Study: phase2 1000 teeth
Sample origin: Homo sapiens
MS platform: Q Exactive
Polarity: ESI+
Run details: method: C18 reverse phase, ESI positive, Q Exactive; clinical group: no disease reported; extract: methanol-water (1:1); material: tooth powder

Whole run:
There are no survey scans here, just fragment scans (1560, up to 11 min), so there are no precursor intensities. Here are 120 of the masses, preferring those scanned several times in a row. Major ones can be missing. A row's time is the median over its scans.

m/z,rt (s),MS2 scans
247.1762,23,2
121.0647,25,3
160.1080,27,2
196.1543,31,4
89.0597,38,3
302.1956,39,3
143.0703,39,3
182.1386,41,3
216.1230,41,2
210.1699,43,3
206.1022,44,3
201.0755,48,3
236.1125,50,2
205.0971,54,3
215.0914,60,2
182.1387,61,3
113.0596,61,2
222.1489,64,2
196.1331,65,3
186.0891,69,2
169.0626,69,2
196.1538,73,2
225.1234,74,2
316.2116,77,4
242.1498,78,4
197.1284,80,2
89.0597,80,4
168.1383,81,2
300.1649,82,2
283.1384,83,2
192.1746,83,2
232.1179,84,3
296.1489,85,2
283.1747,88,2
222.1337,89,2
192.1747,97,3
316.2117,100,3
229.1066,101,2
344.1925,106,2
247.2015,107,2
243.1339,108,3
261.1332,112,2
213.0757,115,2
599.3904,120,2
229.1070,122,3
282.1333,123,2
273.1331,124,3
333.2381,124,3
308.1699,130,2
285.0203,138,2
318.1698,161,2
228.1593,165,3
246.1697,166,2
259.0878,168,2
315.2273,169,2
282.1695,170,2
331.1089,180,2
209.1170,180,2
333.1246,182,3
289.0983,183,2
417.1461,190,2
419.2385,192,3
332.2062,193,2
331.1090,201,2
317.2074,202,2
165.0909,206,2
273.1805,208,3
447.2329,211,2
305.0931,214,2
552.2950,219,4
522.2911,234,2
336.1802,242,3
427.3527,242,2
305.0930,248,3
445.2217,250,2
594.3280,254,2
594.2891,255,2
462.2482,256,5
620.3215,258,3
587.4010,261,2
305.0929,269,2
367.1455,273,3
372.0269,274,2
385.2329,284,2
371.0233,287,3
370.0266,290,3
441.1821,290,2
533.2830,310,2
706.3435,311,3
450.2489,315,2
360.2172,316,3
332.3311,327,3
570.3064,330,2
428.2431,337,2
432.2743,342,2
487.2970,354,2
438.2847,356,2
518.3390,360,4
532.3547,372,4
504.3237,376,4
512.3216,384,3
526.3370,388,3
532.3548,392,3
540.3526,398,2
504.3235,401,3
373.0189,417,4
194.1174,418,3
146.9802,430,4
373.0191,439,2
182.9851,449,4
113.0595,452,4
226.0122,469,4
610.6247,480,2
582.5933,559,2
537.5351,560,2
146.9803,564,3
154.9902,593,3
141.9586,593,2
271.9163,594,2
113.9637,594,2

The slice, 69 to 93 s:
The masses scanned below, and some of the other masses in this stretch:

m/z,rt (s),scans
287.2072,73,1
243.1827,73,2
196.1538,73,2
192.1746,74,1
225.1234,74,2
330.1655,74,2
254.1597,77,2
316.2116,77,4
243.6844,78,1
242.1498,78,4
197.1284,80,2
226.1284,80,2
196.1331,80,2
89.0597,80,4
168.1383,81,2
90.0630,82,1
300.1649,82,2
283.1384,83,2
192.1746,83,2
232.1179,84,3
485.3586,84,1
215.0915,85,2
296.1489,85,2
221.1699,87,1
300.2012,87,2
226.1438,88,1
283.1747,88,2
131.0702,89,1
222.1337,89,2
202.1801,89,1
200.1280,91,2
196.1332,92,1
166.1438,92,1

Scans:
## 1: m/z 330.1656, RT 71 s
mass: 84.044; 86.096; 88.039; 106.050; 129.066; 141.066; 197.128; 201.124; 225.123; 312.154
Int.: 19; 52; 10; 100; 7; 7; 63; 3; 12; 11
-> Ion formula C14H24N3O6+; adduct and structure open. Estimated probability 1.00. Class: Carboxylic acids and derivatives.
Possible structures (probability): Glu-Leu-Ser, CC(C)CC(NC(=O)C(N)CCC(=O)O)C(=O)NC(CO)C(=O)O as [M+H-H2O]+, p=0.12; CC(C)CC(NC(=O)C1CCC(=O)N1)C(=O)NC(CO)C(=O)O as [M+H]+ (in silico), p=0.07; Glu-Ile-Ser, CCC(C)C(NC(=O)C(N)CCC(=O)O)C(=O)NC(CO)C(=O)O as [M+H-H2O]+, p=0.04; other, p=0.77
Assigned peaks: m/z 312.154 C14H22N3O5+ (H2O lost); m/z 225.123 C11H17N2O3+; m/z 197.128 C10H17N2O2+; m/z 141.066 C6H9N2O2+; m/z 129.066 C5H9N2O2+; m/z 106.050 C3H8NO3+; m/z 88.039 C3H6NO2+; m/z 86.096 C5H12N+; m/z 84.044 C4H6NO+

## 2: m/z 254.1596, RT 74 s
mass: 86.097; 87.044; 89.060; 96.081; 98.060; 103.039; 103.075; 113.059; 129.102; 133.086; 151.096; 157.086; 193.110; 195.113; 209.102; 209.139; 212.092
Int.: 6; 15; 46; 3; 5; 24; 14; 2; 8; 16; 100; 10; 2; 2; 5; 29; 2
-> Likely formula C10H20O6 ([M+NH4]+, ion C10H24NO6+). Estimated probability 0.93.
Assigned peaks: m/z 209.102 C8H17O6+ (C2H7N lost); m/z 157.086 C8H13O3+; m/z 151.096 C6H15O4+; m/z 133.086 C6H13O3+; m/z 103.075 C5H11O2+; m/z 103.039 C4H7O3+; m/z 89.060 C4H9O2+; m/z 87.044 C4H7O2+

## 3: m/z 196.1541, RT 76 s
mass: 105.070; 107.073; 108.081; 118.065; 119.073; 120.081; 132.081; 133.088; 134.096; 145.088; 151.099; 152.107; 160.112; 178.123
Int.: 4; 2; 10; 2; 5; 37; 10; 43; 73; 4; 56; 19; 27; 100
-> Tentative composition C8H22NO4+. Another ion of the same compound would help confirm this.

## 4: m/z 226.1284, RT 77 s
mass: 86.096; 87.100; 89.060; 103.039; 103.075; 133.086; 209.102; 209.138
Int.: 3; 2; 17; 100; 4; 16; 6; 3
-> Ion formula C8H20NO6+; adduct and structure open. Estimated probability 1.00.
Assigned peaks: m/z 209.102 C8H17O6+ (NH3 lost); m/z 133.086 C6H13O3+ (C2H7NO3 lost); m/z 103.075 C5H11O2+; m/z 103.039 C4H7O3+; m/z 89.060 C4H9O2+

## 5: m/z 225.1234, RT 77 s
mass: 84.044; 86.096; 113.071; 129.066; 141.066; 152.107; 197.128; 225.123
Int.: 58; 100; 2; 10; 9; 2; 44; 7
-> Ion formula C11H17N2O3+; adduct and structure open. Estimated probability 1.00. Class: Carboxylic acids and derivatives.
Assigned peaks: m/z 225.123 C11H17N2O3+ precursor; m/z 197.128 C10H17N2O2+ (CO lost); m/z 141.066 C6H9N2O2+ (C5H8O lost); m/z 129.066 C5H9N2O2+ (C6H8O lost); m/z 86.096 C5H12N+; m/z 84.044 C4H6NO+

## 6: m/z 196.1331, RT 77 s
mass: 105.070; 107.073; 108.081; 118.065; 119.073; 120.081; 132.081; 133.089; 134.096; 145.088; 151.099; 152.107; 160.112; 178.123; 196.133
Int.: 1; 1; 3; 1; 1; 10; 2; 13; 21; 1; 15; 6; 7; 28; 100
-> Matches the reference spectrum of 2,2'-[(4-Methylphenyl)imino]diethanol. Formula C11H17NO2, ion [M+H]+, structure Cc1ccc(N(CCO)CCO)cc1.
Assigned peaks: m/z 196.133 C11H18NO2+ precursor; m/z 178.123 C11H16NO+ (H2O lost); m/z 160.112 C11H14N+ (2 H2O lost); m/z 152.107 C9H14NO+ (C2H4O lost); m/z 151.099 C9H13NO+•; m/z 134.096 C9H12N+ (C2H6O2 lost); m/z 132.081 C9H10N+; m/z 120.081 C8H10N+ (C3H8O2 lost); m/z 118.065 C8H8N+; m/z 108.081 C7H10N+ (C4H8O2 lost); m/z 105.070 C8H9+ (C3H9NO2 lost)

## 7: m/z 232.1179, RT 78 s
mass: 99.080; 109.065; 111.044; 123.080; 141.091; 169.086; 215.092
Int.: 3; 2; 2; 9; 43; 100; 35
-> Ion formula C10H18NO5+; adduct and structure open. Estimated probability 1.00.
Assigned peaks: m/z 215.092 C10H15O5+ (NH3 lost); m/z 169.086 C9H13O3+ (CH5NO2 lost); m/z 141.091 C8H13O2+ (C2H5NO3 lost); m/z 123.080 C8H11O+

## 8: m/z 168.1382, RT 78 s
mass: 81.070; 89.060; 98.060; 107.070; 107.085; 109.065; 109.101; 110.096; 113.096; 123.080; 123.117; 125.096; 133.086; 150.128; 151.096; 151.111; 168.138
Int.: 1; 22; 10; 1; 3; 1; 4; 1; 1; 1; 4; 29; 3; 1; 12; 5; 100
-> Likely formula C10H17NO ([M+H]+, ion C10H18NO+). Estimated probability 0.78.
Assigned peaks: m/z 168.138 C10H18NO+ precursor; m/z 151.111 C10H15O+ (NH3 lost); m/z 125.096 C8H13O+ (C2H5N lost); m/z 123.117 C9H15+ (CH3NO lost); m/z 109.101 C8H13+ (C2H5NO lost); m/z 107.085 C8H11+ (C2H7NO lost); m/z 98.060 C5H8NO+ (C5H10 lost)

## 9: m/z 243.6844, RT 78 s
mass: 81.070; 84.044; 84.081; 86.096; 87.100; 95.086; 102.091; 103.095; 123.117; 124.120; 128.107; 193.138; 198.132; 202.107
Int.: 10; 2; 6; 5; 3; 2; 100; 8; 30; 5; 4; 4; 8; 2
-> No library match. Formula: undetermined.

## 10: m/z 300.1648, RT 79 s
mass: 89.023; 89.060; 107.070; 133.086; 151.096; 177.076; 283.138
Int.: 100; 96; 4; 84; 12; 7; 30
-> Tentative composition C11H26NO8+. Estimated probability 0.63.
Assigned peaks: m/z 283.138 C11H23O8+ (NH3 lost); m/z 151.096 C6H15O4+; m/z 133.086 C6H13O3+; m/z 107.070 C4H11O3+; m/z 89.060 C4H9O2+; m/z 89.023 C3H5O3+

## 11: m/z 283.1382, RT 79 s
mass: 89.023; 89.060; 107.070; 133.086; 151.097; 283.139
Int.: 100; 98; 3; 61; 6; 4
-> Ion formula C11H23O8+; adduct and structure open. Estimated probability 0.98. Class: Carboxylic acids and derivatives.
Assigned peaks: m/z 283.139 C11H23O8+ precursor; m/z 151.097 C6H15O4+; m/z 133.086 C6H13O3+; m/z 89.060 C4H9O2+; m/z 89.023 C3H5O3+

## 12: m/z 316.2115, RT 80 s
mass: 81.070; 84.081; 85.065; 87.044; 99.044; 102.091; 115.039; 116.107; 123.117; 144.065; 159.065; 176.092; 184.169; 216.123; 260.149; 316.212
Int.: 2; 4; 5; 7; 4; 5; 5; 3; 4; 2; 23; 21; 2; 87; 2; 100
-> [M+H]+ of C16H29NO5; best candidate, uncertain: COC(=O)CCC(=O)OCCN1C(C)(C)CC(O)CC1(C)C. Estimated probability 0.66.
Possible structures for C16H29NO5 [M+H]+ (probability): COC(=O)CCC(=O)OCCN1C(C)(C)CC(O)CC1(C)C, p=0.66; C=C(CC(=O)OC)OOCCN1C(C)(C)CC(O)CC1(C)C, p=0.06; COC(=O)CCC(=O)OCCN1C(C)(C)CCC(O)C1(C)C, p=0.03; other, p=0.25
Assigned peaks: m/z 316.212 C16H30NO5+ precursor; m/z 216.123 C10H18NO4+; m/z 176.092 C7H14NO4+; m/z 159.065 C7H11O4+; m/z 123.117 C9H15+; m/z 115.039 C5H7O3+; m/z 102.091 C5H12NO+; m/z 99.044 C5H7O2+; m/z 87.044 C4H7O2+; m/z 85.065 C5H9O+; m/z 84.081 C5H10N+

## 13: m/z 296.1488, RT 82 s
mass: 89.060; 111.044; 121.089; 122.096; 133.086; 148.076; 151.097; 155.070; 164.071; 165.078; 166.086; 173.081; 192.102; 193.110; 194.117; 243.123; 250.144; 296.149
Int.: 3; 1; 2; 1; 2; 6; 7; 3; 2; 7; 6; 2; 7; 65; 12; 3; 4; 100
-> Likely formula C15H21NO5 ([M+H]+, ion C15H22NO5+). Estimated probability 0.86.
Assigned peaks: m/z 296.149 C15H22NO5+ precursor; m/z 250.144 C14H20NO3+ (CH2O2 lost); m/z 243.123 C12H19O5+ (C3H3N lost); m/z 194.117 C11H16NO2+; m/z 193.110 C11H15NO2+•; m/z 192.102 C11H14NO2+; m/z 166.086 C9H12NO2+; m/z 165.078 C9H11NO2+•; m/z 155.070 C8H11O3+; m/z 151.097 C6H15O4+; m/z 148.076 C9H10NO+; m/z 89.060 C4H9O2+

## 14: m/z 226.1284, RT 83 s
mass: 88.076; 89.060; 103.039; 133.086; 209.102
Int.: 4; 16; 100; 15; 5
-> Ion formula C8H20NO6+; adduct and structure open. Estimated probability 1.00.
Assigned peaks: m/z 209.102 C8H17O6+ (NH3 lost); m/z 133.086 C6H13O3+ (C2H7NO3 lost); m/z 103.039 C4H7O3+; m/z 89.060 C4H9O2+

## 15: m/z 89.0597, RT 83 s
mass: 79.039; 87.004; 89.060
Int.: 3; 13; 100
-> Ion formula C4H9O2+; adduct and structure open. This scan alone may not settle the call.

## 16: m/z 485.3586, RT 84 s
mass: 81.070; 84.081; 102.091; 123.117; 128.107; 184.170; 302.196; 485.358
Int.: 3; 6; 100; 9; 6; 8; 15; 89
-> Likely CC1(C)CC(OC(=O)CCC(=O)OC2CC(C)(C)N(CCO)C(C)(C)C2)CC(C)(C)N1CCO (C26H48N2O6, [M+H]+). Estimated probability 0.72. Class: Piperidines.
Possible structures for C26H48N2O6 [M+H]+ (probability): CC1(C)CC(OC(=O)CCC(=O)OC2CC(C)(C)N(CCO)C(C)(C)C2)CC(C)(C)N1CCO, p=0.72; CCON1C(C)(C)CC(OC(=O)CCC(=O)OC2CC(C)(C)N(OCC)C(C)(C)C2)CC1(C)C, p=0.04; other, p=0.24
Assigned peaks: m/z 485.358 C26H49N2O6+ precursor; m/z 302.196 C15H28NO5+; m/z 184.170 C11H22NO+; m/z 128.107 C7H14NO+; m/z 123.117 C9H15+; m/z 102.091 C5H12NO+; m/z 84.081 C5H10N+ tetrahydropyridinium (piperidine type)

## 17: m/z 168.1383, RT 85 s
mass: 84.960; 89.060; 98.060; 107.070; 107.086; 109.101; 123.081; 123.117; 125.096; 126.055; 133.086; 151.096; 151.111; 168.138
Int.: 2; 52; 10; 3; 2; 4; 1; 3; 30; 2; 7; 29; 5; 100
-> Likely formula C10H17NO ([M+H]+, ion C10H18NO+).

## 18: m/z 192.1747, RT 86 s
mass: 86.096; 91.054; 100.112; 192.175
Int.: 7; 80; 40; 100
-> [M]+ of C13H22N; a weak lead is Benzyl-triethylammonium, CC[N+](CC)(CC)Cc1ccccc1 or something close to it. Estimated probability 0.68. Class: Benzene and substituted derivatives.
Possible structures for C13H22N [M]+ (probability): Benzyl-triethylammonium, CC[N+](CC)(CC)Cc1ccccc1, p=0.47; other, p=0.53
Assigned peaks: m/z 192.175 C13H22N+ precursor; m/z 100.112 C6H14N+ (C7H8 lost); m/z 91.054 C7H7+; m/z 86.096 C5H12N+

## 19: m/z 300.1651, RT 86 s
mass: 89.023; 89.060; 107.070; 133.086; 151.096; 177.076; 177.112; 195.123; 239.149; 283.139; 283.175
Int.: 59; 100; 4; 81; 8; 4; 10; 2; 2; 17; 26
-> Ion formula C11H26NO8+; adduct and structure open. Another ion of the same compound would help confirm this. Estimated probability 0.96.
Assigned peaks: m/z 283.139 C11H23O8+ (NH3 lost); m/z 177.112 C8H17O4+; m/z 151.096 C6H15O4+; m/z 133.086 C6H13O3+; m/z 89.060 C4H9O2+; m/z 89.023 C3H5O3+

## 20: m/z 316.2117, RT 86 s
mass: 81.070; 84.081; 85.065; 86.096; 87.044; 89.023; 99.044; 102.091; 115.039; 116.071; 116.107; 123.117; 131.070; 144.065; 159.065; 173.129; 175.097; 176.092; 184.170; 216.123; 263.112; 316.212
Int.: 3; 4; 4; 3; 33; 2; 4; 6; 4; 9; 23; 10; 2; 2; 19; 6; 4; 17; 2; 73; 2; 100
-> [M+H]+ of C16H29NO5; best candidate, uncertain: COC(=O)CCC(=O)OCCN1C(C)(C)CC(O)CC1(C)C. Estimated probability 0.66.
Possible structures for C16H29NO5 [M+H]+ (probability): COC(=O)CCC(=O)OCCN1C(C)(C)CC(O)CC1(C)C, p=0.66; C=C(CC(=O)OC)OOCCN1C(C)(C)CC(O)CC1(C)C, p=0.07; COC(=O)CCC(=O)OCCN1C(C)(C)CCC(O)C1(C)C, p=0.03; other, p=0.24
Assigned peaks: m/z 316.212 C16H30NO5+ precursor; m/z 216.123 C10H18NO4+; m/z 176.092 C7H14NO4+; m/z 175.097 C8H15O4+; m/z 159.065 C7H11O4+; m/z 123.117 C9H15+; m/z 116.107 C6H14NO+; m/z 116.071 C5H10NO2+; m/z 115.039 C5H7O3+; m/z 102.091 C5H12NO+; m/z 99.044 C5H7O2+; m/z 87.044 C4H7O2+; m/z 85.065 C5H9O+; m/z 84.081 C5H10N+; m/z 81.070 C6H9+

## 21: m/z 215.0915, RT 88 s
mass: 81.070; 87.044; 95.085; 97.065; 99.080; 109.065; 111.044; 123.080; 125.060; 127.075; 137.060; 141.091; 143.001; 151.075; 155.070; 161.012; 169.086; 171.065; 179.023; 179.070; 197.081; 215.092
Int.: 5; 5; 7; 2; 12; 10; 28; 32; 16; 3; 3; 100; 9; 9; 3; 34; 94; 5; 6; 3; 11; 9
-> Ion formula C10H15O5+; adduct and structure open. Estimated probability 0.99.
Assigned peaks: m/z 215.092 C10H15O5+ precursor; m/z 197.081 C10H13O4+ (H2O lost); m/z 171.065 C8H11O4+ (C2H4O lost); m/z 169.086 C9H13O3+ (CH2O2 lost); m/z 151.075 C9H11O2+ (CH2O2 + H2O lost); m/z 141.091 C8H13O2+ (C2H2O3 lost); m/z 125.060 C7H9O2+ (C3H6O3 lost); m/z 123.080 C8H11O+ (C2H4O4 lost); m/z 111.044 C6H7O2+; m/z 109.065 C7H9O+; m/z 99.080 C6H11O+; m/z 95.085 C7H11+; m/z 87.044 C4H7O2+; m/z 81.070 C6H9+

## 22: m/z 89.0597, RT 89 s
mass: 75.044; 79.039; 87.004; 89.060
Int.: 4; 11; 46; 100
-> Tentative composition C4H9O2+. May be an in-source fragment.

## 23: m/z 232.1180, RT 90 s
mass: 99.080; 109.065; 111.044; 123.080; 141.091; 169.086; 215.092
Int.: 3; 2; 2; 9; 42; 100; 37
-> Likely formula C10H14O5 ([M+NH4]+, ion C10H18NO5+). Estimated probability 0.98.
Assigned peaks: m/z 215.092 C10H15O5+ (NH3 lost); m/z 169.086 C9H13O3+ (CH5NO2 lost); m/z 141.091 C8H13O2+ (C2H5NO3 lost); m/z 123.080 C8H11O+

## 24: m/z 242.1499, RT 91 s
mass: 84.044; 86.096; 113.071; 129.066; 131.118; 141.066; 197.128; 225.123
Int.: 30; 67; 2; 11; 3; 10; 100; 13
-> [M+H]+ of C11H19N3O3; a weak lead is CC(C)CC1NC(=O)C(CCC(N)=O)NC1=O or something close to it. Estimated probability 0.63. Class: Carboxylic acids and derivatives.
Assigned peaks: m/z 225.123 C11H17N2O3+ (NH3 lost); m/z 197.128 C10H17N2O2+ (CH3NO lost); m/z 141.066 C6H9N2O2+; m/z 129.066 C5H9N2O2+; m/z 86.096 C5H12N+; m/z 84.044 C4H6NO+

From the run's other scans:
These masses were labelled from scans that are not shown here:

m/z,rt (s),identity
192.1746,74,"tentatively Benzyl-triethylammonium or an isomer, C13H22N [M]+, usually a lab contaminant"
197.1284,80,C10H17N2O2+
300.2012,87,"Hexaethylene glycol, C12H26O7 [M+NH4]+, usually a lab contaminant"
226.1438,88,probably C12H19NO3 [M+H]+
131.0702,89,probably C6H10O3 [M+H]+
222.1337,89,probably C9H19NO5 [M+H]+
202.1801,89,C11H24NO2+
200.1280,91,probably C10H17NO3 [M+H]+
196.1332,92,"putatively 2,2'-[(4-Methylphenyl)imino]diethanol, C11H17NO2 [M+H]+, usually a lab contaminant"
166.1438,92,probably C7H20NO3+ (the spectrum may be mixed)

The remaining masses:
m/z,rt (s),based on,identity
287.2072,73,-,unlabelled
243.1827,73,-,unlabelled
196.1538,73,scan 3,tentatively C8H22NO4+
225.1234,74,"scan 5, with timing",probably [M+H-NH3]+ of the molecule that gives 242.1498 (tentatively CC(C)CC1NC(=O)C(CCC(N)=O)NC1=O or an isomer)
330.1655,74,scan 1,C14H24N3O6+
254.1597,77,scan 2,probably C10H20O6 [M+NH4]+
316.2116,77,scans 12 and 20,"tentatively COC(=O)CCC(=O)OCCN1C(C)(C)CC(O)CC1(C)C, C16H29NO5 [M+H]+, usually a lab contaminant"
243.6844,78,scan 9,unlabelled
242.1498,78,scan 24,"tentatively CC(C)CC1NC(=O)C(CCC(N)=O)NC1=O or an isomer, C11H19N3O3 [M+H]+"
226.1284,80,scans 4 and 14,C8H20NO6+
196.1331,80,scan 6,"putatively 2,2'-[(4-Methylphenyl)imino]diethanol, C11H17NO2 [M+H]+, usually a lab contaminant"
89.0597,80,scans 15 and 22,probably C4H9O2+
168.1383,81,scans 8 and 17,probably C10H17NO [M+H]+
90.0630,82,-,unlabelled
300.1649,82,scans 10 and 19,tentatively C11H26NO8+
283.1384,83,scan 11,C11H23O8+
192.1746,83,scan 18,"tentatively Benzyl-triethylammonium or an isomer, C13H22N [M]+, usually a lab contaminant"
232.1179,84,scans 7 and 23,probably C10H14O5 [M+NH4]+
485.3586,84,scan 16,"likely CC1(C)CC(OC(=O)CCC(=O)OC2CC(C)(C)N(CCO)C(C)(C)C2)CC(C)(C)N1CCO, C26H48N2O6 [M+H]+, usually a lab contaminant"
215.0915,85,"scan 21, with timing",probably [M+H]+ of the molecule that gives 232.1179 (C10H14O5)
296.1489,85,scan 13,probably C15H21NO5 [M+H]+
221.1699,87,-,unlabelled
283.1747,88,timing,"probably [M+H]+ of the molecule that gives 300.2012 (Hexaethylene glycol), usually a lab contaminant"

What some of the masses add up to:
- At 78 s, 2 masses probably come from one molecule, tentatively CC(C)CC1NC(=O)C(CCC(N)=O)NC1=O or an isomer (C11H19N3O3): 242.1498 [M+H]+ and 225.1234 [M+H-NH3]+.
- At 84 s, 2 masses probably come from one molecule, C10H14O5: 232.1179 [M+NH4]+ and 215.0915 [M+H]+.
- At 87 s, 2 masses probably come from one molecule, Hexaethylene glycol (C12H26O7), usually a lab contaminant: 300.2012 [M+NH4]+ and 283.1747 [M+H]+.